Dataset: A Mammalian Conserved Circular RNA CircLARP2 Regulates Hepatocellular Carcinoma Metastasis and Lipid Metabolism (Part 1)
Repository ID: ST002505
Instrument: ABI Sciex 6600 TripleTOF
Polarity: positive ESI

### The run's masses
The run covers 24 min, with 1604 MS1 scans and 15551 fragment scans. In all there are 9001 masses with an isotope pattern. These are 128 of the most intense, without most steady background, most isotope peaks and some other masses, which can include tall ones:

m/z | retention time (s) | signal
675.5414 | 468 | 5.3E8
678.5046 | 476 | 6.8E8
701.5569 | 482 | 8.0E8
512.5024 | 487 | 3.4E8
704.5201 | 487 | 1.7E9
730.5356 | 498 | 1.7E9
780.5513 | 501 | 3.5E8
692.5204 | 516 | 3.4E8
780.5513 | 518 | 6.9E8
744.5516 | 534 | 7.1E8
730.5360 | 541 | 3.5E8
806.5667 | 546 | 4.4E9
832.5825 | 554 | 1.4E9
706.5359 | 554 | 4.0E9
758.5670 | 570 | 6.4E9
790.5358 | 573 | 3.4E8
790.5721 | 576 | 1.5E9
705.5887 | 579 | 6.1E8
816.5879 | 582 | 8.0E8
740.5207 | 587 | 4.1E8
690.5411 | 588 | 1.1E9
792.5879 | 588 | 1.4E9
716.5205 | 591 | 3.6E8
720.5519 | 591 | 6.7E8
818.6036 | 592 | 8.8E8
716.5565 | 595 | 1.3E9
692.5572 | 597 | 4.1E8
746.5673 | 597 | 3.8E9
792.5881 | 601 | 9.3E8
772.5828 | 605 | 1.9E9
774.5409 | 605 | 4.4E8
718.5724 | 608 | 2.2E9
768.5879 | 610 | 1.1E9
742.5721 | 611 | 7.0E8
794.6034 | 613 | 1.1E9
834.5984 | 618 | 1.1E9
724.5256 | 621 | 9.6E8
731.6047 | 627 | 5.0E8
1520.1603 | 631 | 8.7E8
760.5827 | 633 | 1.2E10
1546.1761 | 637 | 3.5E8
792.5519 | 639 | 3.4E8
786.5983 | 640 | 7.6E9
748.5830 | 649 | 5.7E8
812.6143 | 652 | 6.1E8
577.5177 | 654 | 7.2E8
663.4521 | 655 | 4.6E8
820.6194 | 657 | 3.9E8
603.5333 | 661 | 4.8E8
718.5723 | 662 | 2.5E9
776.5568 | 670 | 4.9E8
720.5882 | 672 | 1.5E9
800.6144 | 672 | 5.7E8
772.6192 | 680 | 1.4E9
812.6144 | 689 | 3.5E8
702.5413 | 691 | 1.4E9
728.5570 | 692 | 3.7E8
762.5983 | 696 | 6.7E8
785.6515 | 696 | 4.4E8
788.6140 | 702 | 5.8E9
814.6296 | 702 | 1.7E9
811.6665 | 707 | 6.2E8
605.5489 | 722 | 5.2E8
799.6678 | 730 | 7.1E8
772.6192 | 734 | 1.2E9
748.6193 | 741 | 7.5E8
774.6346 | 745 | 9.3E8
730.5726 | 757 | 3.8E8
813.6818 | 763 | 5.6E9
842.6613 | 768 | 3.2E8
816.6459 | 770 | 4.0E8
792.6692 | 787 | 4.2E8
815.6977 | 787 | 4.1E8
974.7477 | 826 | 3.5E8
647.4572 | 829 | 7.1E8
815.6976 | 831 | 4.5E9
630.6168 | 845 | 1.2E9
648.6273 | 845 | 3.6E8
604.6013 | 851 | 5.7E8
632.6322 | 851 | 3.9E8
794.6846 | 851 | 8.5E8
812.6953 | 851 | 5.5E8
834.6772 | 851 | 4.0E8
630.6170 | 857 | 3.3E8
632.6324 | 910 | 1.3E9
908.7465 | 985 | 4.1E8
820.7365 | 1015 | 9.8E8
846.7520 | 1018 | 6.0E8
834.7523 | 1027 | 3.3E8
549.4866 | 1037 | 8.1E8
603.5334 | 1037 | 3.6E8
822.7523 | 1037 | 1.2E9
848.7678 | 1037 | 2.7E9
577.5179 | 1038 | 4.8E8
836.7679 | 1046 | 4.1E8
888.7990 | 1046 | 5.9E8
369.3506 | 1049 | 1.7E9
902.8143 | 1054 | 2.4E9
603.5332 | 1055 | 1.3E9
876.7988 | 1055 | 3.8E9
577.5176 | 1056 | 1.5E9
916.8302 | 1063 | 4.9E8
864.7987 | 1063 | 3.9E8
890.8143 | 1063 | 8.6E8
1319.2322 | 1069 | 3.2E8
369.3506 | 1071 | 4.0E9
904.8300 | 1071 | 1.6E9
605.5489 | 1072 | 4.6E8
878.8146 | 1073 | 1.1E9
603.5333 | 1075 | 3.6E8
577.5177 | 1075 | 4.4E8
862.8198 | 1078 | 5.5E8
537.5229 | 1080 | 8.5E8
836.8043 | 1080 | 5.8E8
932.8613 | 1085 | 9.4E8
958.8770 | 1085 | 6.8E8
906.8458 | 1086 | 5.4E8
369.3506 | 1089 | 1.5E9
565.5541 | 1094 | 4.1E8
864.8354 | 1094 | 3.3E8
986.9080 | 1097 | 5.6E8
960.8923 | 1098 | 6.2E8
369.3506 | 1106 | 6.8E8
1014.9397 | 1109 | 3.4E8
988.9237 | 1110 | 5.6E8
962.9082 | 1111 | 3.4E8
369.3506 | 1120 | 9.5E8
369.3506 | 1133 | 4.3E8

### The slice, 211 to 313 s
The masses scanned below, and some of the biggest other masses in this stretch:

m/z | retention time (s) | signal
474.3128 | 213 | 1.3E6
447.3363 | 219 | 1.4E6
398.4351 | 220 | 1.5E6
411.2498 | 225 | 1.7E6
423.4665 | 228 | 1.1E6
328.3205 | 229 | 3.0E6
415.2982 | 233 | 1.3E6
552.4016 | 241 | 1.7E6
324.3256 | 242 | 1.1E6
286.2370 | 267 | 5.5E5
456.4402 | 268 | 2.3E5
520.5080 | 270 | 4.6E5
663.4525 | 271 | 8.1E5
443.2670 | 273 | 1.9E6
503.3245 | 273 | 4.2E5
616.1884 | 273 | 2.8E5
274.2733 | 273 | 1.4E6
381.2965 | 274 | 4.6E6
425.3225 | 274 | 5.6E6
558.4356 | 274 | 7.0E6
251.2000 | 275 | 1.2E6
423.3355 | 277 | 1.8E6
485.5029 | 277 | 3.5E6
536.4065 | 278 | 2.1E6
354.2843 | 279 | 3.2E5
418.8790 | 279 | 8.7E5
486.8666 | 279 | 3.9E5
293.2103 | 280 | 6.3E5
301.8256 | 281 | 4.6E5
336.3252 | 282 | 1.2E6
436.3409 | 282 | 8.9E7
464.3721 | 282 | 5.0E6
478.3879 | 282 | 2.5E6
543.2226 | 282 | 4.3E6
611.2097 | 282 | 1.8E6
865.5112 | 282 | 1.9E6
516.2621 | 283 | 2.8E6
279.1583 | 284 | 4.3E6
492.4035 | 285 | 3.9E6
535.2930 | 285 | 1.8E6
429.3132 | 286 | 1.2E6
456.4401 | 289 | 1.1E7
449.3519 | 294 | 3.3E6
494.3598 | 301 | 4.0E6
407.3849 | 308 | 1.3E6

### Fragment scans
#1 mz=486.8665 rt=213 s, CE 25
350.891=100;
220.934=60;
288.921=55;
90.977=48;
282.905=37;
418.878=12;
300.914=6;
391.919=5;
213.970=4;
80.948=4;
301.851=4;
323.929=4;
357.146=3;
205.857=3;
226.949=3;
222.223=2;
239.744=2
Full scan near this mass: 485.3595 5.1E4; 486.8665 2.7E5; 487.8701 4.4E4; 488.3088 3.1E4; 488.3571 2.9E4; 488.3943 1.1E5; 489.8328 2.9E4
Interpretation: Reads as inorganic or metal-containing ion.

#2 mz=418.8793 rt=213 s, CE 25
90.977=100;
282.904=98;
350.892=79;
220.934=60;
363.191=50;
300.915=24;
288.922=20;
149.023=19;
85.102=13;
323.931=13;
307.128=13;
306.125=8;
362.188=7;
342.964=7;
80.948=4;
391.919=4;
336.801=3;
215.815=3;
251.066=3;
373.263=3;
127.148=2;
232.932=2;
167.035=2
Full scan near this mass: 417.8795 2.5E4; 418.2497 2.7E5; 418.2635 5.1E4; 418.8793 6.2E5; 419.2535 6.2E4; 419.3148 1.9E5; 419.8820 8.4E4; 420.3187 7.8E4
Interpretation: Reads as inorganic or metal-containing ion.

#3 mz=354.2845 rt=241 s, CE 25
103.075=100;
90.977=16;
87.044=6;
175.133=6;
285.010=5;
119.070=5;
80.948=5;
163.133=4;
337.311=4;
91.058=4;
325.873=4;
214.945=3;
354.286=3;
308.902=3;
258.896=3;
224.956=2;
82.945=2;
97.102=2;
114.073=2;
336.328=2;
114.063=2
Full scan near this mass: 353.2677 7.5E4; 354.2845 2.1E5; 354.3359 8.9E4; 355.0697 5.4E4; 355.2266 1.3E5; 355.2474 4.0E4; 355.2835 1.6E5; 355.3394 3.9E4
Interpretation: Best ion formula, uncertain: C17H40NO6+.
Peak assignments:
- 354.286 = precursor
- 175.133 = C9H19O3+
- 163.133 = C8H19O3+ loss of C9H21NO3
- 119.070 = C5H11O3+
- 103.075 = C5H11O2+
- 87.044 = C4H7O2+
Possible structures for C17H36O6 [M+NH4]+ (probability):
- CCCCOCCOCCOCOCCOCCOCCCC 0.33
- none of these 0.67

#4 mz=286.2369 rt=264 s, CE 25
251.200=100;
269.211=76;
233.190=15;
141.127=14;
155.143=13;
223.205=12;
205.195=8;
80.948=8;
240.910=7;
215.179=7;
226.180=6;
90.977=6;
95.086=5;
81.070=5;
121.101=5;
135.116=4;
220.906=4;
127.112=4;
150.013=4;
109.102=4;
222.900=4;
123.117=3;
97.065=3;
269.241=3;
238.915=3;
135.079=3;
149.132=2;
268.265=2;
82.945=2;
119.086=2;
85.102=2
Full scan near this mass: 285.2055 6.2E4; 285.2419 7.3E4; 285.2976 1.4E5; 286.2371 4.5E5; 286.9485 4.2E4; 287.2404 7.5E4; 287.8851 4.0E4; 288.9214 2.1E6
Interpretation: Likely formula C16H28O3 ([M+NH4]+, ion C16H32NO3+).
Peak assignments:
- 269.211 = C16H29O3+ loss of NH3
- 251.200 = C16H27O2+ loss of H2O + NH3
- 233.190 = C16H25O+ loss of 2 H2O + NH3
- 226.180 = C13H24NO2+ loss of C3H8O
- 223.205 = C15H27O+ loss of CH5NO2
- 215.179 = C16H23+
- 205.195 = C15H25+
- 155.143 = C10H19O+ loss of C6H13NO2
- 141.127 = C9H17O+ loss of C7H15NO2
- 121.101 = C9H13+
- 95.086 = C7H11+ loss of C9H21NO3
- 81.070 = C6H9+

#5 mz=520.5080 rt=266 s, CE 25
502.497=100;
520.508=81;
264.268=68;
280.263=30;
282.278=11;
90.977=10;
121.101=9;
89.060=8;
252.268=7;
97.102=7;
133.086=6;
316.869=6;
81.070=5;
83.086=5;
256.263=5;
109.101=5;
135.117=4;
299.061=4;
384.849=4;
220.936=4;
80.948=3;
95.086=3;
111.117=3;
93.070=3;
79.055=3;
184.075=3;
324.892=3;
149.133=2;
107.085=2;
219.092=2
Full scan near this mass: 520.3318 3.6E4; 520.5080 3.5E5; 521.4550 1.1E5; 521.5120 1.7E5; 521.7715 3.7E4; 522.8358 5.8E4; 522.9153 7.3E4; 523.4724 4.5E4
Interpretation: Lipid: Cer 18:1;O2/16:0 (C34H67NO3, [M+H-H2O]+).
Peak assignments:
- 520.508 = precursor
- 502.497 = C34H64NO+ loss of H2O
- 280.263 = C18H34NO+
- 264.268 = C18H34N+
- 252.268 = C17H34N+
- 135.117 = C10H15+
- 121.101 = C9H13+
- 109.101 = C8H13+
- 97.102 = C7H13+
- 83.086 = C6H11+
- 81.070 = C6H9+

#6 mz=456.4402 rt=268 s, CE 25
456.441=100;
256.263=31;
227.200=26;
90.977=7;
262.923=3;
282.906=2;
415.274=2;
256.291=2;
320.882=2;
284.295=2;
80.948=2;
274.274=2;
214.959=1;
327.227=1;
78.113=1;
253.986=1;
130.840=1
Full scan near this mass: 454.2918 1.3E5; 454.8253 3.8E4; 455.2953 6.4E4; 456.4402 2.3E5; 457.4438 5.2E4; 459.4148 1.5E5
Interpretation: Ion formula C28H58NO3+; adduct and structure open.
Peak assignments:
- 456.441 = precursor
- 284.295 = C18H38NO+ loss of C10H20O2
- 274.274 = C16H36NO2+ loss of C12H22O
- 256.263 = C16H34NO+
- 227.200 = C14H27O2+

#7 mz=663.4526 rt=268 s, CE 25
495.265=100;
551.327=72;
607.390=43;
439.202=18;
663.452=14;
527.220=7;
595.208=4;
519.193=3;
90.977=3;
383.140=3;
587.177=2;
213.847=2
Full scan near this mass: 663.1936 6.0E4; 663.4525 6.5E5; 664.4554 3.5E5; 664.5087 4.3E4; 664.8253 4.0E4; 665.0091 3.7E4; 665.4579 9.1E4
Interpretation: Neutral formula C42H63O4P ([M+H]+); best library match Tris(2,4-di-tert-butylphenyl)phosphate, SMILES CC(C)(C)c1ccc(OP(=O)(Oc2ccc(C(C)(C)C)cc2C(C)(C)C)Oc2ccc(C(C)(C)C)cc2C(C)(C)C)c(C(C)(C)C)c1. Compound class: Organic acids and derivatives > Organic phosphoric acids and derivatives.
Peak assignments:
- 663.452 = precursor
- 607.390 = C38H56O4P+ loss of C4H8
- 551.327 = C34H48O4P+ loss of C8H16
- 495.265 = C30H40O4P+ loss of C12H24
- 383.140 = C22H24O4P+

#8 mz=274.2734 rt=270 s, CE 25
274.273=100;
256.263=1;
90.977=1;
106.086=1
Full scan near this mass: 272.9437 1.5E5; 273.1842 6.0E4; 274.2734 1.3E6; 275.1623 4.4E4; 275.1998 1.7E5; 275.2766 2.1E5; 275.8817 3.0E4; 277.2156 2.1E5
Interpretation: Ion formula C16H36NO2+; adduct and structure open.
Peak assignments:
- 274.273 = precursor
- 256.263 = C16H34NO+ loss of H2O
- 106.086 = C4H12NO2+ loss of C12H24

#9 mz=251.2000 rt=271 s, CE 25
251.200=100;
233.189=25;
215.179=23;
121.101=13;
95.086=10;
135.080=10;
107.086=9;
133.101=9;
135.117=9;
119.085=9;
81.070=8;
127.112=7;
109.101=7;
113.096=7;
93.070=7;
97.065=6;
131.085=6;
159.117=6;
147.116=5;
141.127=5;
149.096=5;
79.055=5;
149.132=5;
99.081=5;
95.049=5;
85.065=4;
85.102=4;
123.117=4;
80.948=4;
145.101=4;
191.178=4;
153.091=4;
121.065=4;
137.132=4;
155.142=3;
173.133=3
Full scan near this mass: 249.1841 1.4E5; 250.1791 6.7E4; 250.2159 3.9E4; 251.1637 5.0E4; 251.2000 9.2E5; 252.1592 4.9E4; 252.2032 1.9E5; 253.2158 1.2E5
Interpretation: Ion formula C16H27O2+; adduct and structure open.
Peak assignments:
- 251.200 = precursor
- 233.189 = C16H25O+ loss of H2O
- 215.179 = C16H23+ loss of 2 H2O
- 173.133 = C13H17+
- 153.091 = C9H13O2+ loss of C7H14
- 149.132 = C11H17+ loss of C5H10O2
- 149.096 = C10H13O+ loss of C6H14O
- 147.116 = C11H15+ loss of C5H12O2
- 141.127 = C9H17O+ loss of C7H10O
- 137.132 = C10H17+ loss of C6H10O2
- 135.117 = C10H15+ loss of C6H12O2
- 135.080 = C9H11O+ loss of C7H16O
- 133.101 = C10H13+ loss of C6H14O2
- 131.085 = C10H11+
- 127.112 = C8H15O+ loss of C8H12O
- 123.117 = C9H15+ loss of C7H12O2
- 121.101 = C9H13+ loss of C7H14O2
- 121.065 = C8H9O+ loss of C8H18O
- 119.085 = C9H11+ loss of C7H16O2
- 113.096 = C7H13O+ loss of C9H14O
- 109.101 = C8H13+ loss of C8H14O2
- 107.086 = C8H11+ loss of C8H16O2
- 99.081 = C6H11O+ loss of C10H16O
- 97.065 = C6H9O+ loss of C10H18O
- 95.086 = C7H11+ loss of C9H16O2
- 95.049 = C6H7O+ loss of C10H20O
- 93.070 = C7H9+ loss of C9H18O2
- 85.102 = C6H13+ loss of C10H14O2
- 85.065 = C5H9O+ loss of C11H18O
- 81.070 = C6H9+ loss of C10H18O2
- 79.055 = C6H7+ loss of C10H20O2

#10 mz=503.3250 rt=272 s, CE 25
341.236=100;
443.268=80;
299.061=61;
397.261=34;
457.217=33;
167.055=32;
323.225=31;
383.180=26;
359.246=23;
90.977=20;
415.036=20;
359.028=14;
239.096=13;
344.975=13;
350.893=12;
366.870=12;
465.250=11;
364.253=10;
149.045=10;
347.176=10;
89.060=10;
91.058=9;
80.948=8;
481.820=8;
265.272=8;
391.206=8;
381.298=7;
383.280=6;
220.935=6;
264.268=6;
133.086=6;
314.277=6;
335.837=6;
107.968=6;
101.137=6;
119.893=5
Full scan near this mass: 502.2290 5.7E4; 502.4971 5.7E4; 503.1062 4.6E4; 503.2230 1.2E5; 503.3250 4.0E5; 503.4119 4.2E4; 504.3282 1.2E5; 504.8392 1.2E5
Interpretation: Fragments with one fitting formula: 149.045 C5H9O5+, 133.086 C6H13O3+, 89.060 C4H9O2+.

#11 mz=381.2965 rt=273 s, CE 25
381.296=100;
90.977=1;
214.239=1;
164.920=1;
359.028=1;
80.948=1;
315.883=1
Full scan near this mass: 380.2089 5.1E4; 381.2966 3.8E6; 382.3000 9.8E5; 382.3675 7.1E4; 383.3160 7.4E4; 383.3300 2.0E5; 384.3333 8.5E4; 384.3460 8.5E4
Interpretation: Best ion formula, uncertain: C21H42NaO4+.

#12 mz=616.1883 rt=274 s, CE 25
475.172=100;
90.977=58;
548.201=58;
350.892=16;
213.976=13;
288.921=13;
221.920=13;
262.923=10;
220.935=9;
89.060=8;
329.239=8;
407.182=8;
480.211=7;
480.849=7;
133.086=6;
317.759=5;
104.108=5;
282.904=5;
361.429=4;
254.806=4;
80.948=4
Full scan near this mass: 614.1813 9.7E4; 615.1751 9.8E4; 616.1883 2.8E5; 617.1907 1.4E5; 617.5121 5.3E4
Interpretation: Mass differences fit C2H8NO4P to 475.172. Fragments with one fitting formula: 133.086 C6H13O3+, 89.060 C4H9O2+.

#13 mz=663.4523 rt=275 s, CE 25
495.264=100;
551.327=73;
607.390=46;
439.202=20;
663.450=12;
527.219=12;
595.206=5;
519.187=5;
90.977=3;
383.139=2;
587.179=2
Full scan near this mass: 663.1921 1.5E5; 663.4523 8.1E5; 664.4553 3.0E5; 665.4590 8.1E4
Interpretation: Ion formula C42H64O4P+; adduct and structure open.

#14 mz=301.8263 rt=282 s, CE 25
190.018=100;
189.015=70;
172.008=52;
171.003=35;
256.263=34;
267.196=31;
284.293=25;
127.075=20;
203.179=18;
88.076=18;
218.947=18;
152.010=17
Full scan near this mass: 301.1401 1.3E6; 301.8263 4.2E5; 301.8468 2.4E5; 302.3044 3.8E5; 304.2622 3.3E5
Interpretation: Fragments with one fitting formula: 88.076 C4H10NO+. The spectrum may be mixed.

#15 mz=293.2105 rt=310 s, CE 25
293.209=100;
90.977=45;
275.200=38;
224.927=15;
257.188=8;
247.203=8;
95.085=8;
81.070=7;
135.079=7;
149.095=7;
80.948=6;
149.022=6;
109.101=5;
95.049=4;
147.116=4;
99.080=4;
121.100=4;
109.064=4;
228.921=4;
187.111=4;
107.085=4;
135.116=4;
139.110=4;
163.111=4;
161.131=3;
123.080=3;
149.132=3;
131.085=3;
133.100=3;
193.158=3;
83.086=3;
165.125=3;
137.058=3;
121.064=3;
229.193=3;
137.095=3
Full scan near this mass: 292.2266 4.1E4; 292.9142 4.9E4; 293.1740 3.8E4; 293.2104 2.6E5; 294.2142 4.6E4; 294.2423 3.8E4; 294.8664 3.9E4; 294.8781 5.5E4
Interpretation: Mass differences fit H2O to 275.200. Fragments with one fitting formula: 149.132 C11H17+, 135.116 C10H15+, 131.085 C10H11+, 121.064 C8H9O+, 109.064 C7H9O+, 95.085 C7H11+, 95.049 C6H7O+, 83.086 C6H11+, 81.070 C6H9+.

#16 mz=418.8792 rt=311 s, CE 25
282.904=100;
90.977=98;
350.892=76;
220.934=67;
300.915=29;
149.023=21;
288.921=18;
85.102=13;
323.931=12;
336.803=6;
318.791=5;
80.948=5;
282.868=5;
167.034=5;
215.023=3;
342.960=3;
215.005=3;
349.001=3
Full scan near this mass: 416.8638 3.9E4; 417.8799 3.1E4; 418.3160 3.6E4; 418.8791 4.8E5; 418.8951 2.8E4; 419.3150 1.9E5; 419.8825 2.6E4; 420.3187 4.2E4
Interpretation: Reads as inorganic or metal-containing ion.

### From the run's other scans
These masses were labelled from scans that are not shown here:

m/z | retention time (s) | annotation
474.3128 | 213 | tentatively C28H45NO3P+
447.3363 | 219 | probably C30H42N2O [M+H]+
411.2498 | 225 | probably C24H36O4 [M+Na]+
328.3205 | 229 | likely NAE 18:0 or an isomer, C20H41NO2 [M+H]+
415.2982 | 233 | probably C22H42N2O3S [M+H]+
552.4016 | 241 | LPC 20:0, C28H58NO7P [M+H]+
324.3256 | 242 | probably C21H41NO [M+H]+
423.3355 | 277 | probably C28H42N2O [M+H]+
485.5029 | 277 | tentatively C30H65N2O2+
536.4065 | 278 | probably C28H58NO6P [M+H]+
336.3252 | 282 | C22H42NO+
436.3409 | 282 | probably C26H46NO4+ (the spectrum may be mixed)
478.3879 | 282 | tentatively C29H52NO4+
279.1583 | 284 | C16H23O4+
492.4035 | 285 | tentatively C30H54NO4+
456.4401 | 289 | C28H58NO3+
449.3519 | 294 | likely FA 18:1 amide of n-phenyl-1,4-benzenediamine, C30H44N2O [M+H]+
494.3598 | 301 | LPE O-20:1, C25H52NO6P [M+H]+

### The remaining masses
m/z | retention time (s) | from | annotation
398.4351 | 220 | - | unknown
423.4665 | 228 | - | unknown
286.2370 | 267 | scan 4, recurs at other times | probably C16H28O3 [M+NH4]+ (perhaps background, or a peak's tail)
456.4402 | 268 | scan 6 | C28H58NO3+
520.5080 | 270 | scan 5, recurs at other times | Cer 18:1;O2/16:0, C34H67NO3 [M+H-H2O]+ (perhaps background, or a peak's tail)
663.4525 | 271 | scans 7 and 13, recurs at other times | putatively Tris(2,4-di-tert-butylphenyl)phosphate, C42H63O4P [M+H]+, usually a lab contaminant (perhaps background, or a peak's tail)
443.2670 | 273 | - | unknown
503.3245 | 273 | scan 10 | unknown
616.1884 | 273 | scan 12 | unknown
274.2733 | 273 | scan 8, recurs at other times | C16H36NO2+ (perhaps background, or a peak's tail)
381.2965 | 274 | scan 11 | tentatively C21H42NaO4+
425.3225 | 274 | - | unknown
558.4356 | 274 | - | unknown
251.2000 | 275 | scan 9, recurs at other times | C16H27O2+ (perhaps background, or a peak's tail)
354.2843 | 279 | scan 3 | tentatively C17H40NO6+
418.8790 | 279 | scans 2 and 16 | probably an inorganic or metal-containing ion
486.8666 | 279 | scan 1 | probably an inorganic or metal-containing ion
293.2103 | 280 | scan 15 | unknown
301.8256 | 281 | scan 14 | unknown
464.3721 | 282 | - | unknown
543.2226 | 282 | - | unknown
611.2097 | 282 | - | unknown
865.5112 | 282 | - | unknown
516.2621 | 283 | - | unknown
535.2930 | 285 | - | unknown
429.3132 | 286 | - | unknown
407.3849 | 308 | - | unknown